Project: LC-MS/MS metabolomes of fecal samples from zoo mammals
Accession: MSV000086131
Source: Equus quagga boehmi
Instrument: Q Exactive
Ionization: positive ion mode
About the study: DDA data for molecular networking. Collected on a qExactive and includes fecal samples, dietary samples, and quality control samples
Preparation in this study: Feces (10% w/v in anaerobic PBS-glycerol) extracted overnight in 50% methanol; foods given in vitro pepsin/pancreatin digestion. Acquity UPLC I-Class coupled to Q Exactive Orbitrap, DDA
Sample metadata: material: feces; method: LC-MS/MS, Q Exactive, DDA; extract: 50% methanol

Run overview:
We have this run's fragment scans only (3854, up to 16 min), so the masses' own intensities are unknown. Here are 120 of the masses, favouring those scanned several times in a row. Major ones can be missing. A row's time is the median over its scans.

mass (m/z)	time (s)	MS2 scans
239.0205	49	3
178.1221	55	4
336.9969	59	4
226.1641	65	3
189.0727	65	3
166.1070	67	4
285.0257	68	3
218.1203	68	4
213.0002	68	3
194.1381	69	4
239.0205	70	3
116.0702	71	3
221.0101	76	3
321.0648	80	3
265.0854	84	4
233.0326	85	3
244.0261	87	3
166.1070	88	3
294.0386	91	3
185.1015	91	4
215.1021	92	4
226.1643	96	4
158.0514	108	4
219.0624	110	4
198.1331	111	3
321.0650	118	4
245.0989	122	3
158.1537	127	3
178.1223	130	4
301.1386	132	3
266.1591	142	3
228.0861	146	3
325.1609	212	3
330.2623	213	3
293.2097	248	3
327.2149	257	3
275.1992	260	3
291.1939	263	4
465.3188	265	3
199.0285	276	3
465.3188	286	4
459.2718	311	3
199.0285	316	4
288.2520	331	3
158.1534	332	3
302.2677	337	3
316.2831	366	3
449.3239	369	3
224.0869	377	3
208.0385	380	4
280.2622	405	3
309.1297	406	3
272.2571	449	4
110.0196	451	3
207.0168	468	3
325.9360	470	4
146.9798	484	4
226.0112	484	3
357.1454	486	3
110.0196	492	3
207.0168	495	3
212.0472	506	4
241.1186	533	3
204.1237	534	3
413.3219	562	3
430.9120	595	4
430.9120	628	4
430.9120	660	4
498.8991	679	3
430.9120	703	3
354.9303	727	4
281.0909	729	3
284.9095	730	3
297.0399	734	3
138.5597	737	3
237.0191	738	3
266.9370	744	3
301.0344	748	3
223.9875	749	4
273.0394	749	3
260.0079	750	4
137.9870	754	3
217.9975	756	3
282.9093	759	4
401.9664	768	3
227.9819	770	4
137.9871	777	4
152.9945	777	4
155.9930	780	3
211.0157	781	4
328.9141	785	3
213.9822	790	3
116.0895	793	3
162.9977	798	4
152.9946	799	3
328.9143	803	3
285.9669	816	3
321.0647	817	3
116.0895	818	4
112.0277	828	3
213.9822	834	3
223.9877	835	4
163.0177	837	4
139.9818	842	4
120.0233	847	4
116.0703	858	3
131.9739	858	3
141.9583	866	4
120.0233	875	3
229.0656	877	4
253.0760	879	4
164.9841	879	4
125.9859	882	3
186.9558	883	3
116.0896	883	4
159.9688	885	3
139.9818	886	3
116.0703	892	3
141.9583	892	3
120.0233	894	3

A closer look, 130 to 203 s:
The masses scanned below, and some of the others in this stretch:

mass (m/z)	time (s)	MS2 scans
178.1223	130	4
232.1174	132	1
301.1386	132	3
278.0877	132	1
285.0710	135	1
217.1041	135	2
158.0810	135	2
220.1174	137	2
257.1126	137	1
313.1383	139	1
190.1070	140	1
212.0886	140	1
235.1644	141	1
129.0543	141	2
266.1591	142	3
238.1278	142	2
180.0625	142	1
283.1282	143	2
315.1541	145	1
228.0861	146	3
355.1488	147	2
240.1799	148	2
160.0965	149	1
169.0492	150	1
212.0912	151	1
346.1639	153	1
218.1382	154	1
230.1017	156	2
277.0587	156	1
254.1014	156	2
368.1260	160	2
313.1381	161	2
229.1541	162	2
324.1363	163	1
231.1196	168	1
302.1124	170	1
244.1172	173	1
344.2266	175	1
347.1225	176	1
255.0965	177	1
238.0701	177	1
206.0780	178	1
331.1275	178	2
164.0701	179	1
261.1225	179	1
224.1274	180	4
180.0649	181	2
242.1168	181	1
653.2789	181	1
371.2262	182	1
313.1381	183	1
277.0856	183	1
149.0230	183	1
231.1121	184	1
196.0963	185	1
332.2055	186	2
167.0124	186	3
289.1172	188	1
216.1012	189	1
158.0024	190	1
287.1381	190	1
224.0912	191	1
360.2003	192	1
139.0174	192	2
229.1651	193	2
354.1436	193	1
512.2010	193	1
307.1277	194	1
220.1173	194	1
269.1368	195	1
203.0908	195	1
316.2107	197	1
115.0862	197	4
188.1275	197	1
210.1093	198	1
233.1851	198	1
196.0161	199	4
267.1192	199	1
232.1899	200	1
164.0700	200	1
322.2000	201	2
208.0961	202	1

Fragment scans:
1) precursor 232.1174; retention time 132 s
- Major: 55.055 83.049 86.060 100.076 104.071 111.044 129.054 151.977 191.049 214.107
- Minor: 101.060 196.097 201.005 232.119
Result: Best ion formula, uncertain: C10H18NO5+. Confidence 0.78.
Peak assignments:
232.119: C10H18NO5+ precursor
214.107: C10H16NO4+ (H2O lost)
196.097: C10H14NO3+ (2 H2O lost)
129.054: C6H9O3+
111.044: C6H7O2+
104.071: C4H10NO2+
101.060: C5H9O2+
100.076: C5H10NO+
86.060: C4H8NO+
83.049: C5H7O+
55.055: C4H7+

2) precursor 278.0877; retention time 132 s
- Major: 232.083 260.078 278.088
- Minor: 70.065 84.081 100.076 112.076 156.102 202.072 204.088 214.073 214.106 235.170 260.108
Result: Best ion formula, uncertain: C11H12N5O4+. Confidence 0.60.
Peak assignments:
278.088: C11H12N5O4+ precursor
260.078: C11H10N5O3+ (H2O lost)
232.083: C10H10N5O2+ (CH2O2 lost)
204.088: C9H10N5O+ (C2H2O3 lost)
202.072: C9H8N5O+ (C2H4O3 lost)

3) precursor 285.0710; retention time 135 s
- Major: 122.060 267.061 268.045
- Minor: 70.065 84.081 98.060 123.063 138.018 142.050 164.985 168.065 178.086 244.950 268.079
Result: C11H13N2O7+; most likely C11H12N2O7 as [M+H]+. No structure assigned. Confidence 0.73.
Peak assignments:
268.045: C11H10NO7+ (NH3 lost)
267.061: C11H11N2O6+ (H2O lost)
168.065: C8H10NO3+
138.018: C6H4NO3+
122.060: C7H8NO+
98.060: C5H8NO+
84.081: C5H10N+

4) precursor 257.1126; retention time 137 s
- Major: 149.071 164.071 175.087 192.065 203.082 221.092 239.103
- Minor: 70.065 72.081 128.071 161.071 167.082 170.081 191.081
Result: C11H17N2O5+; most likely C11H16N2O5 as [M+H]+. No structure assigned. Confidence 0.79.
Peak assignments:
239.103: C11H15N2O4+ (H2O lost)
221.092: C11H13N2O3+ (2 H2O lost)
203.082: C11H11N2O2+ (3 H2O lost)
192.065: C10H10NO3+
191.081: C10H11N2O2+
175.087: C10H11N2O+
170.081: C8H12NO3+ (C3H5NO2 lost)
167.082: C8H11N2O2+ (C3H6O3 lost)
164.071: C9H10NO2+ (C2H7NO3 lost)
161.071: C9H9N2O+
149.071: C8H9N2O+
128.071: C6H10NO2+
72.081: C4H10N+
70.065: C4H8N+

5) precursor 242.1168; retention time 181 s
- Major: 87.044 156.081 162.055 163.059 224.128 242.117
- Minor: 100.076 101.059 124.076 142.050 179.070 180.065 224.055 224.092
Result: Best ion formula, uncertain: C15H16NO2+. Confidence 0.83.
Peak assignments:
242.117: C15H16NO2+ precursor
162.055: C9H8NO2+ (C6H8 lost)
156.081: C11H10N+ (C4H6O2 lost)
124.076: C7H10NO+
101.059: C5H9O2+
87.044: C4H7O2+

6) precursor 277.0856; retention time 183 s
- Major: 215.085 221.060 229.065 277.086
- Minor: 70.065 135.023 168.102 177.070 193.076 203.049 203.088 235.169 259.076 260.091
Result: Neutral losses: H2O to 259.076. Ranked ion formulas (unconfirmed): C18H13O3+, score 0.55. If C18H13O3+: fragments: 259.076 C18H11O2+, 229.065 C17H9O+, 221.060 C15H9O2+, 215.085 C17H11+, 177.070 C14H9+. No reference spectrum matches.

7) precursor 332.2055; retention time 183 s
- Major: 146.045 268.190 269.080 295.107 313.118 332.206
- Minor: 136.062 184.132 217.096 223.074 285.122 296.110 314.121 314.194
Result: Best ion formula, uncertain: C16H30NO6+.

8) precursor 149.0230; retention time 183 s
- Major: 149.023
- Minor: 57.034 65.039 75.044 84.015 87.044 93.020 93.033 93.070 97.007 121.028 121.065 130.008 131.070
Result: Best ion formula, uncertain: C8H5O3+.

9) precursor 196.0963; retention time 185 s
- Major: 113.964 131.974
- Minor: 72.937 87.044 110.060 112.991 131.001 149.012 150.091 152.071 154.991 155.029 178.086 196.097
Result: The ion is C10H14NO3+. A better scan would help confirm this. Some main peaks are unassigned, so the spectrum may be mixed.

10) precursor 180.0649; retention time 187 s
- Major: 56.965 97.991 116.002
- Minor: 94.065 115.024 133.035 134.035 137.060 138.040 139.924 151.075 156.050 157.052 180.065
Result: The ion is C9H10NO3+. A better scan would help confirm this. Some main peaks are unassigned, so the spectrum may be mixed.

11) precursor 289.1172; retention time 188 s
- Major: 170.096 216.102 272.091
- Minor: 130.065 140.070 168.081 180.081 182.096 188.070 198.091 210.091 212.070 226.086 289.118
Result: [M+H]+ of C15H16N2O4; best candidate, uncertain: O=C(O)CCC1NC(C(=O)O)Cc2c1[nH]c1ccccc21. Confidence 0.59.
Candidates for C15H16N2O4 [M+H]+, with the chance of each:
O=C(O)CCC1NC(C(=O)O)Cc2c1[nH]c1ccccc21 (59%)
O=C(O)CCC1(C(=O)O)NCCc2c1[nH]c1ccccc21 (4%)
not listed (37%)
Peak assignments:
289.118: C15H17N2O4+ precursor
272.091: C15H14NO4+ (NH3 lost)
226.086: C14H12NO2+ (CH5NO2 lost)
216.102: C13H14NO2+ (C2H3NO2 lost)
212.070: C13H10NO2+ (C2H7NO2 lost)
210.091: C14H12NO+ (CH5NO3 lost)
198.091: C13H12NO+ (C2H5NO3 lost)
188.070: C11H10NO2+
180.081: C13H10N+
170.096: C12H12N+
140.070: C7H10NO2+
130.065: C9H8N+

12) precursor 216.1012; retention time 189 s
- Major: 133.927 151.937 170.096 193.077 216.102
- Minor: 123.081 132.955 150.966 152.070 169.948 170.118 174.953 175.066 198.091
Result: C13H14NO2+; most likely C13H13NO2 as [M+H]+. No structure assigned.

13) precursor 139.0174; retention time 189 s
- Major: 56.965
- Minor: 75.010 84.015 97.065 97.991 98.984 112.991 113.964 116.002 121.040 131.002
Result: Probably not a sample metabolite as such: calcium adduct ion, CaC4H7N2O+. Confidence 0.92.

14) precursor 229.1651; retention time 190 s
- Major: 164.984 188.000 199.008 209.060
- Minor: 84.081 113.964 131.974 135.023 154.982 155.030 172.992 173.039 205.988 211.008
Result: Best ion formula, uncertain: C10H21N4O2+. This spectrum alone may not be enough to confirm it. Some main peaks are unassigned, so the spectrum may be mixed.

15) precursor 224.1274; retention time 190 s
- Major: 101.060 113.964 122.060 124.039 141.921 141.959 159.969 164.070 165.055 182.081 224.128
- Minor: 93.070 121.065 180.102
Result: Best ion formula, uncertain: C12H18NO3+. Confidence 0.78.
Peak assignments:
224.128: C12H18NO3+ precursor
182.081: C9H12NO3+ (C3H6 lost)
180.102: C10H14NO2+ (C2H4O lost)
165.055: C9H9O3+ (C3H9N lost)
164.070: C9H10NO2+ (C3H8O lost)
124.039: C6H6NO2+
122.060: C7H8NO+
121.065: C8H9O+
101.060: C5H9O2+
93.070: C7H9+

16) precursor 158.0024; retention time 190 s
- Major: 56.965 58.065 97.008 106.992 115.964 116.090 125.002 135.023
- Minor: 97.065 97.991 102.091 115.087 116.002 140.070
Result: Probably not a sample metabolite as such: calcium adduct ion, CaC6H4N3+. Confidence 0.63.

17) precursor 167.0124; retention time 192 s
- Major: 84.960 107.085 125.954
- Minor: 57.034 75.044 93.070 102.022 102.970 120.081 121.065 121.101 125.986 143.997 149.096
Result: Probably not a sample metabolite as such: calcium adduct ion, CaC5H7N2O2+. A better scan would help confirm this. Confidence 0.84.

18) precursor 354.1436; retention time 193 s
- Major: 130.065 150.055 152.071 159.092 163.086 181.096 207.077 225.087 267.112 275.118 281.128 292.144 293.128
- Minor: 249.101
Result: C19H20N3O4+; most likely C19H19N3O4 as [M+H]+. No structure assigned. Confidence 0.86.
Candidates for C19H19N3O4 [M+H]+, with the chance of each:
Cc1ncc(CO)c(C2NC(C(=O)O)Cc3c2[nH]c2ccccc32)c1O (46%)
Cc1ncc(CO)c(C=NC(Cc2c[nH]c3ccccc23)C(=O)O)c1O (9%)
O=C(O)C1=CC(=CC=NC(Cc2c[nH]c3ccccc23)C(=O)O)CCN1 (3%)
not listed (42%)
Peak assignments:
293.128: C18H17N2O2+ (CH3NO2 lost)
292.144: C18H18N3O+ (CH2O3 lost)
281.128: C17H17N2O2+ (C2H3NO2 lost)
275.118: C18H15N2O+ (CH5NO3 lost)
267.112: C16H15N2O2+ (C3H5NO2 lost)
225.087: C10H13N2O4+
207.077: C10H11N2O3+
181.096: C9H13N2O2+
163.086: C9H11N2O+
159.092: C10H11N2+
152.071: C8H10NO2+
150.055: C8H8NO2+
130.065: C9H8N+

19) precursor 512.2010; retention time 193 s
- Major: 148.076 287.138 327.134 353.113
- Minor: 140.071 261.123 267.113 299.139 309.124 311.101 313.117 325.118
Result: Best ion formula, uncertain: C26H30N3O8+. Confidence 0.75.
Peak assignments:
353.113: C19H17N2O5+
327.134: C18H19N2O4+
325.118: C18H17N2O4+
309.124: C18H17N2O3+
299.139: C17H19N2O3+
287.138: C16H19N2O3+
267.113: C16H15N2O2+
261.123: C14H17N2O3+
148.076: C9H10NO+
140.071: C7H10NO2+

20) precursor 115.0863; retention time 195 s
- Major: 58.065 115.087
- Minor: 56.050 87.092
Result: [M+H]+ of C5H10N2O; best candidate, uncertain: 1,3-Dimethyl-2-imidazolidinone, CN1CCN(C)C1=O. Confidence 0.68.
Candidates for C5H10N2O [M+H]+, with the chance of each:
1,3-Dimethyl-2-imidazolidinone, CN1CCN(C)C1=O (68%)
1-methylpiperazin-2-one, CN1CCNCC1=O (7%)
not listed (25%)
Peak assignments:
115.087: C5H11N2O+ precursor
87.092: C4H11N2+ (CO lost)
58.065: C3H8N+ (C2H3NO lost)
56.050: C3H6N+ (C2H5NO lost)

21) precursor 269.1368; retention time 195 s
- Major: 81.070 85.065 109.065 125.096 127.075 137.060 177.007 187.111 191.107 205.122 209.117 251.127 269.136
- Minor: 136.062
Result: Neutral losses: H2O to 251.127, C2H4O2 to 209.117, CH2O2 + H2O to 205.122. Small ions: 137.060 C8H9O2+, 136.062 C5H6N5+, 127.075 C7H11O2+, 125.096 C8H13O+, 109.065 C7H9O+, 85.065 C5H9O+, 81.070 C6H9+. Formula: undetermined. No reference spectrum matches.

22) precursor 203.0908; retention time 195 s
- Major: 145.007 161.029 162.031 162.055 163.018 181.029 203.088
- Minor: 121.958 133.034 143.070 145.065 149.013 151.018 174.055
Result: Neutral losses: C2H4O2 to 143.070. Small ions: 143.070 C7H11O3+. Formula: undetermined. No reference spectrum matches.

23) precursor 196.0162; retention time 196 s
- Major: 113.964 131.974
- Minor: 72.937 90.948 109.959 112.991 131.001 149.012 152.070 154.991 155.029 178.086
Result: Probably not a sample metabolite as such: iron adduct ion, FeC6H10N3O+. Confidence 0.86.

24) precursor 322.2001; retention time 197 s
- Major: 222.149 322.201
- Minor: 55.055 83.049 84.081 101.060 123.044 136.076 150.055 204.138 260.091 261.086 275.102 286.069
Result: Best ion formula, uncertain: C18H28NO4+. A better scan would help confirm this. Confidence 0.75.
Peak assignments:
322.201: C18H28NO4+ precursor
222.149: C13H20NO2+
204.138: C13H18NO+
150.055: C8H8NO2+
136.076: C8H10NO+
123.044: C7H7O2+
101.060: C5H9O2+
84.081: C5H10N+
83.049: C5H7O+
55.055: C4H7+

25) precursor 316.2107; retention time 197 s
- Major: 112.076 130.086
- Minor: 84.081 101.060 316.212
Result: C16H30NO5+; most likely C16H29NO5 as [M+H]+. No structure assigned. Confidence 0.73.
Peak assignments:
316.212: C16H30NO5+ precursor
130.086: C6H12NO2+
112.076: C6H10NO+
84.081: C5H10N+

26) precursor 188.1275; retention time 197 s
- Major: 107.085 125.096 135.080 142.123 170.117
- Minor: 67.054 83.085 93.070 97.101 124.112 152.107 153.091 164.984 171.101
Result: [M+H]+ of C9H17NO3; best candidate, uncertain: 9-amino-9-oxononanoic acid, NC(=O)CCCCCCCC(=O)O. Confidence 0.53. Class: Fatty Acyls.
Candidates for C9H17NO3 [M+H]+, with the chance of each:
9-amino-9-oxononanoic acid, NC(=O)CCCCCCCC(=O)O (53%)
8-amino-7-oxononanoic acid, CC(N)C(=O)CCCCCC(=O)O (7%)
8-amino-2-methyl-8-oxooctanoic acid, CC(CCCCCC(N)=O)C(=O)O (5%)
not listed (35%)
Peak assignments:
170.117: C9H16NO2+ (H2O lost)
153.091: C9H13O2+ (H2O + NH3 lost)
152.107: C9H14NO+ (2 H2O lost)
142.123: C8H16NO+ (CH2O2 lost)
135.080: C9H11O+ (2 H2O + NH3 lost)
125.096: C8H13O+ (CH5NO2 lost)
124.112: C8H14N+ (CH2O2 + H2O lost)
107.085: C8H11+
97.101: C7H13+ (C2H5NO3 lost)
83.085: C6H11+

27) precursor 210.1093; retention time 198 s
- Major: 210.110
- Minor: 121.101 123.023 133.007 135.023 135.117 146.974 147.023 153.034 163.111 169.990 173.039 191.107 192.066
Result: Elutes with scan 26, and the two masses fit one molecule, C9H17NO3, as [M+H]+ there and [M+Na]+ here. So this ion is probably C9H17NNaO3+.

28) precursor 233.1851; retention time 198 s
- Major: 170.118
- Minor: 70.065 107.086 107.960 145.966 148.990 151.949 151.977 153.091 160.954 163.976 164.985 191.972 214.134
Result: Best ion formula, uncertain: C11H25N2O3+. This ion alone may not settle the call. Confidence 0.82.
Peak assignments:
170.118: C9H16NO2+
70.065: C4H8N+

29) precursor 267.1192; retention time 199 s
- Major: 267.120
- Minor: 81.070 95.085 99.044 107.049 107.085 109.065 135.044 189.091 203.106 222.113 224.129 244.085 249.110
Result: The ion is C12H20NaO5+. This ion alone may not settle the call. Confidence 0.91.
Peak assignments:
267.120: C12H20NaO5+ precursor
249.110: C12H18NaO4+ (H2O lost)
189.091: C12H13O2+
135.044: C8H7O2+
109.065: C7H9O+
107.085: C8H11+
107.049: C7H7O+
99.044: C5H7O2+
95.085: C7H11+
81.070: C6H9+

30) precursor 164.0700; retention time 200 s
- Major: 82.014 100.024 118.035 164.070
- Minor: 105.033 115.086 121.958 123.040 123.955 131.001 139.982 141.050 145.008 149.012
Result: Best ion formula, uncertain: C9H10NO2+. This ion alone may not settle the call. Some main peaks are unassigned, so the spectrum may be mixed.

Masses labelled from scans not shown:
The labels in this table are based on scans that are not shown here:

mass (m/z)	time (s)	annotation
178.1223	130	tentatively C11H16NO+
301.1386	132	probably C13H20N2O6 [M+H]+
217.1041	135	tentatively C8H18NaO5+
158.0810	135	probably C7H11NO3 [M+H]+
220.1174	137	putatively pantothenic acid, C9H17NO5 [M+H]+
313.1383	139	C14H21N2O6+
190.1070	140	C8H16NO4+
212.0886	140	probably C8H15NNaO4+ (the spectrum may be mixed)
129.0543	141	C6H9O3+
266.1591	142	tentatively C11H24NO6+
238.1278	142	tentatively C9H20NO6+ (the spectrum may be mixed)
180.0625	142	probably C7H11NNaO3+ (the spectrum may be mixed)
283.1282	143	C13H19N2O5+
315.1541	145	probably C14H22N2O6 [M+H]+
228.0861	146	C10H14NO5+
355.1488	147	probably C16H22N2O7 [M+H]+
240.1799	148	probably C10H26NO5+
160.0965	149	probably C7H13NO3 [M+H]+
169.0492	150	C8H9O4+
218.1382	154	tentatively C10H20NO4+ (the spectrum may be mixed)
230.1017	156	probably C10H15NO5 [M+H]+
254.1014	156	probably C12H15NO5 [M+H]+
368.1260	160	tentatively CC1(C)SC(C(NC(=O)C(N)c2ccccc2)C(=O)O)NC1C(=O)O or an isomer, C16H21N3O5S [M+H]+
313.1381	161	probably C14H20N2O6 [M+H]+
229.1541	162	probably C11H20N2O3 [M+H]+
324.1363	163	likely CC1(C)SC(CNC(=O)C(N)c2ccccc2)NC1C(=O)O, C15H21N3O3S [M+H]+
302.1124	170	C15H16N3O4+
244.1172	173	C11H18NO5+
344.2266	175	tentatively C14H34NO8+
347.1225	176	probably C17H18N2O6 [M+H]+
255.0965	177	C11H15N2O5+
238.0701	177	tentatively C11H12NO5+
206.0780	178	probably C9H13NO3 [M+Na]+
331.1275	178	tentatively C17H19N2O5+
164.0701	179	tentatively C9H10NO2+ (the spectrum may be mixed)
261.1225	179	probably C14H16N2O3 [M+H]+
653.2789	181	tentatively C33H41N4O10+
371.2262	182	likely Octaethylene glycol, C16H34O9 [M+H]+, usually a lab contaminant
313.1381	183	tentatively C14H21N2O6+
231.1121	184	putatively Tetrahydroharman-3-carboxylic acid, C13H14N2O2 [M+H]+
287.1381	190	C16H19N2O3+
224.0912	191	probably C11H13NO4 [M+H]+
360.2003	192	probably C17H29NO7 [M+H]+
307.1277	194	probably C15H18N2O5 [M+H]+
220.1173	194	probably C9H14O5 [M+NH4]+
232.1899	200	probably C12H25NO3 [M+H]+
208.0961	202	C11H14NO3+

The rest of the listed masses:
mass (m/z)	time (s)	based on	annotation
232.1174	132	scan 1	tentatively C10H18NO5+
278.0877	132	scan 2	tentatively C11H12N5O4+
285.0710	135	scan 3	probably C11H12N2O7 [M+H]+
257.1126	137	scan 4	probably C11H16N2O5 [M+H]+
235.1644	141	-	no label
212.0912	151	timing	probably [M+H-H2O]+ of the molecule that gives 230.1017 (C10H15NO5)
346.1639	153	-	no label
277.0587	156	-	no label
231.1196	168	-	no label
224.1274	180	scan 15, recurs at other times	tentatively C12H18NO3+ (perhaps background, or a peak's tail)
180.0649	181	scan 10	probably C9H10NO3+ (the spectrum may be mixed)
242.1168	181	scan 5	tentatively C15H16NO2+
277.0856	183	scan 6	no label
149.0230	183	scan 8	tentatively C8H5O3+
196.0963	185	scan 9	probably C10H14NO3+ (the spectrum may be mixed)
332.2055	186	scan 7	tentatively C16H30NO6+
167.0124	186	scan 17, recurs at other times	probably a calcium adduct ion (perhaps background, or a peak's tail)
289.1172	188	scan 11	tentatively O=C(O)CCC1NC(C(=O)O)Cc2c1[nH]c1ccccc21, C15H16N2O4 [M+H]+
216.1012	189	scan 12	probably C13H13NO2 [M+H]+
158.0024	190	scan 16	probably a calcium adduct ion
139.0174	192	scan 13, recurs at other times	probably a calcium adduct ion (perhaps background, or a peak's tail)
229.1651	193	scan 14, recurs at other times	tentatively C10H21N4O2+ (the spectrum may be mixed) (perhaps background, or a peak's tail)
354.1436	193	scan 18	probably C19H19N3O4 [M+H]+
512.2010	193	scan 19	tentatively C26H30N3O8+
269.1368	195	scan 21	no label
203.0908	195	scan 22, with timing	probably [M+H]+ of the molecule that gives 220.1173 (C9H14O5)
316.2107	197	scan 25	probably C16H29NO5 [M+H]+
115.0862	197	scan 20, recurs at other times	tentatively 1,3-Dimethyl-2-imidazolidinone, C5H10N2O [M+H]+ (perhaps background, or a peak's tail)
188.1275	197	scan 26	tentatively 9-amino-9-oxononanoic acid, C9H17NO3 [M+H]+
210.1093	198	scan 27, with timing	probably [M+Na]+ of the molecule that gives 188.1275 (tentatively 9-amino-9-oxononanoic acid)
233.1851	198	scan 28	tentatively C11H25N2O3+
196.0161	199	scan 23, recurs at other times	probably an iron adduct ion (perhaps background, or a peak's tail)
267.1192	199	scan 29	probably C12H20NaO5+
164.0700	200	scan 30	tentatively C9H10NO2+ (the spectrum may be mixed)
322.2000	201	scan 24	tentatively C18H28NO4+

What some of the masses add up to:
- At 156 s, 2 masses probably come from one molecule, C10H15NO5: 230.1017 [M+H]+ and 212.0912 [M+H-H2O]+.
- At 194 s, 2 masses probably come from one molecule, C9H14O5: 220.1173 [M+NH4]+ and 203.0908 [M+H]+.
- At 197 s, 2 masses probably come from one molecule, tentatively 9-amino-9-oxononanoic acid (C9H17NO3): 188.1275 [M+H]+ and 210.1093 [M+Na]+.